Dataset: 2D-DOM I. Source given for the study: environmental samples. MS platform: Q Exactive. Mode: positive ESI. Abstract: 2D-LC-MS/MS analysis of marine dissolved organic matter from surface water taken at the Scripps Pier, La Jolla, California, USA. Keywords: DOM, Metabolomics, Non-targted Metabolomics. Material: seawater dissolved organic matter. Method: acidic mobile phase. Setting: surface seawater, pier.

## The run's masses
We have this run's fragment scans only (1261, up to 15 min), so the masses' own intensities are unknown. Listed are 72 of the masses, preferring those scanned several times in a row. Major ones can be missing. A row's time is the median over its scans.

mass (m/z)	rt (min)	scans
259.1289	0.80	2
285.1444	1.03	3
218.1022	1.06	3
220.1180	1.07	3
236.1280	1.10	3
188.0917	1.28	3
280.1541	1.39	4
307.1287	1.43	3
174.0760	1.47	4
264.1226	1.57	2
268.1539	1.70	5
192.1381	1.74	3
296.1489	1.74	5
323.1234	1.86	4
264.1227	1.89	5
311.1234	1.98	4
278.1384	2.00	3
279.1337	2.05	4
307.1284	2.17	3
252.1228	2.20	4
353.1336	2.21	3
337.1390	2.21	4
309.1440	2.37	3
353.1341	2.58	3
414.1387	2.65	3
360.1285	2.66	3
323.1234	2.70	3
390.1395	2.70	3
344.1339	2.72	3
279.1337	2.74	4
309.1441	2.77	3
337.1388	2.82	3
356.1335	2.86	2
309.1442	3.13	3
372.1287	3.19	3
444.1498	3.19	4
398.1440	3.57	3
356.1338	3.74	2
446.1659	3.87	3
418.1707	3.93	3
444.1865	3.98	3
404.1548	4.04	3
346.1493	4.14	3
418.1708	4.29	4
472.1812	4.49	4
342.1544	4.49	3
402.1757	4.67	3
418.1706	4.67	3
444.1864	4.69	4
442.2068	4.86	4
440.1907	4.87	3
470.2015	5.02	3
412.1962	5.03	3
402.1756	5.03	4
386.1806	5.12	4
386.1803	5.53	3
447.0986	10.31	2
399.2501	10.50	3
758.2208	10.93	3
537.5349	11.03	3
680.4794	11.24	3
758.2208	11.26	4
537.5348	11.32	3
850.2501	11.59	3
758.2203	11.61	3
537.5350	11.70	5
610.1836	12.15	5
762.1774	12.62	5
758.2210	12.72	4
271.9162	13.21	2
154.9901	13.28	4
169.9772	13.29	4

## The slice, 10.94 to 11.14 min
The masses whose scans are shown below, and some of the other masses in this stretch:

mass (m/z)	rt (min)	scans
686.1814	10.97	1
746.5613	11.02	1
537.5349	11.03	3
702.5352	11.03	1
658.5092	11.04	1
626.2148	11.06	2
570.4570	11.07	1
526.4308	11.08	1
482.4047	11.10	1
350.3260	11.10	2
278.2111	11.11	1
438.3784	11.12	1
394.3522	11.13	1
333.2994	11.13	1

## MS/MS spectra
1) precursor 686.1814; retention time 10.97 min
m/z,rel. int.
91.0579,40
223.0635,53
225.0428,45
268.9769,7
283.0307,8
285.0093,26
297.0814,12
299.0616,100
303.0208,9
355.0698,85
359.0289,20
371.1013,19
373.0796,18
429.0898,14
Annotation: Reads as siloxane background ion.

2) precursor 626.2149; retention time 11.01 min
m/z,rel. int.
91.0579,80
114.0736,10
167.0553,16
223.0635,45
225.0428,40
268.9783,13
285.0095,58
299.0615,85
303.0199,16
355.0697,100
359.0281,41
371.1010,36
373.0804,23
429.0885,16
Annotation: Reads as siloxane background ion.

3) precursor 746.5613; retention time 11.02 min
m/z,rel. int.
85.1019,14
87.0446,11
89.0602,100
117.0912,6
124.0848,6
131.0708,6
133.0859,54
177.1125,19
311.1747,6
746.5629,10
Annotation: Likely formula C37H76O13 ([M+NH4]+, ion C37H80NO13+).
Peak assignments:
  746.5629 C37H80NO13+ precursor
  177.1125 C8H17O4+
  133.0859 C6H13O3+
  131.0708 C6H11O3+
  117.0912 C6H13O2+
  89.0602 C4H9O2+
  87.0446 C4H7O2+
  85.1019 C6H13+
Chance of each structure for C37H76O13 [M+NH4]+:
  CCCCCCCCCCCCCOCCOCCOCCOCCOCCOCCOCCOCCOCCOCCOCCOCCO (0.37)
  CC(C)CCCCCCCCCCOCCOCCOCCOCCOCCOCCOCCOCCOCCOCCOCCOCCO (0.04)
  not listed (0.59)

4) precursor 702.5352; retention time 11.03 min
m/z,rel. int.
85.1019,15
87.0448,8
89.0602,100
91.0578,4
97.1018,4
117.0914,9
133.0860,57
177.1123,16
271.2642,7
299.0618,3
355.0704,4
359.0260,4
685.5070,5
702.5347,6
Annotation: Likely formula C35H72O12 ([M+NH4]+, ion C35H76NO12+).
Peak assignments:
  702.5347 C35H76NO12+ precursor
  271.2642 C17H35O2+
  177.1123 C8H17O4+
  133.0860 C6H13O3+
  117.0914 C6H13O2+
  97.1018 C7H13+
  89.0602 C4H9O2+
  87.0448 C4H7O2+
  85.1019 C6H13+
Chance of each structure for C35H72O12 [M+NH4]+:
  CCCCCCCCCCCCCOCCOCCOCCOCCOCCOCCOCCOCCOCCOCCOCCO (0.47)
  CC(C)CCCCCCCCCCOCCOCCOCCOCCOCCOCCOCCOCCOCCOCCOCCO (0.04)
  not listed (0.49)

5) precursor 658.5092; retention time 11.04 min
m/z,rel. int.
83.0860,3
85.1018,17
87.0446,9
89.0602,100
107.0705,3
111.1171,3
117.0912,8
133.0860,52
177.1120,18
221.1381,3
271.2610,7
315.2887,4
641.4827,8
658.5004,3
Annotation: [M+NH4]+ of C33H68O11; a weak lead is C13-Alcohol-10-ethoxylate, CCCCCCCCCCCCCOCCOCCOCCOCCOCCOCCOCCOCCOCCOCCO or something close to it.
Peak assignments:
  641.4827 C33H69O11+
  177.1120 C8H17O4+
  133.0860 C6H13O3+
  117.0912 C6H13O2+
  89.0602 C4H9O2+
  87.0446 C4H7O2+
  85.1018 C6H13+
Chance of each structure for C33H68O11 [M+NH4]+:
  C13-Alcohol-10-ethoxylate, CCCCCCCCCCCCCOCCOCCOCCOCCOCCOCCOCCOCCOCCOCCO (0.41)
  CC(C)CCCCCCCCCCOCCOCCOCCOCCOCCOCCOCCOCCOCCOCCO (0.05)
  not listed (0.54)

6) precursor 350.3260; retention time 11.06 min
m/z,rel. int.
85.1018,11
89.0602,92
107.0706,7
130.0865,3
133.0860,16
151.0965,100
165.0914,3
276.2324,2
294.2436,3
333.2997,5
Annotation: [M+NH4]+ of C19H40O4; a weak lead is 2-[2-(2-tridecoxyethoxy)ethoxy]ethanol, CCCCCCCCCCCCCOCCOCCOCCO or something close to it. Class: Organooxygen compounds.
Peak assignments:
  333.2997 C19H41O4+
  151.0965 C6H15O4+
  107.0706 C4H11O3+
  85.1018 C6H13+

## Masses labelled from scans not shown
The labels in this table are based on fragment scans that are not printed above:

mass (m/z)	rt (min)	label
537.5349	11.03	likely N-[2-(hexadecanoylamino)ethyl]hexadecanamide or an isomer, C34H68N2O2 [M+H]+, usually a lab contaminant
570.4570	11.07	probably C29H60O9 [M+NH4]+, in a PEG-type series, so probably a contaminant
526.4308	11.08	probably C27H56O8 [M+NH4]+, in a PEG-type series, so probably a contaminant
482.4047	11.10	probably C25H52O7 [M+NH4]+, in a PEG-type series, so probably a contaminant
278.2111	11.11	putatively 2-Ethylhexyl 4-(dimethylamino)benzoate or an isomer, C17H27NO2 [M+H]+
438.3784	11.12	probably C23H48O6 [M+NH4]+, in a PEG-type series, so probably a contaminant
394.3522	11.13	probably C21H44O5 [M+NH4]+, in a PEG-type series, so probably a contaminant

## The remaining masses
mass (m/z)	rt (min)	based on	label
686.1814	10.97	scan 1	probably a siloxane background ion
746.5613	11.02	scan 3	probably C37H76O13 [M+NH4]+
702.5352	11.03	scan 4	probably C35H72O12 [M+NH4]+
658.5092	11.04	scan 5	tentatively C13-Alcohol-10-ethoxylate or an isomer, C33H68O11 [M+NH4]+, usually a lab contaminant
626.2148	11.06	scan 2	probably a siloxane background ion
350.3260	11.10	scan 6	tentatively 2-[2-(2-tridecoxyethoxy)ethoxy]ethanol or an isomer, C19H40O4 [M+NH4]+, usually a lab contaminant
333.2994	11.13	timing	probably [M+H]+ of the molecule that gives 350.3260 (tentatively 2-[2-(2-tridecoxyethoxy)ethoxy]ethanol or an isomer), usually a lab contaminant

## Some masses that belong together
- At 11.10 min, 2 masses probably come from one molecule, tentatively 2-[2-(2-tridecoxyethoxy)ethoxy]ethanol or an isomer (C19H40O4), usually a lab contaminant: 350.3260 [M+NH4]+ and 333.2994 [M+H]+.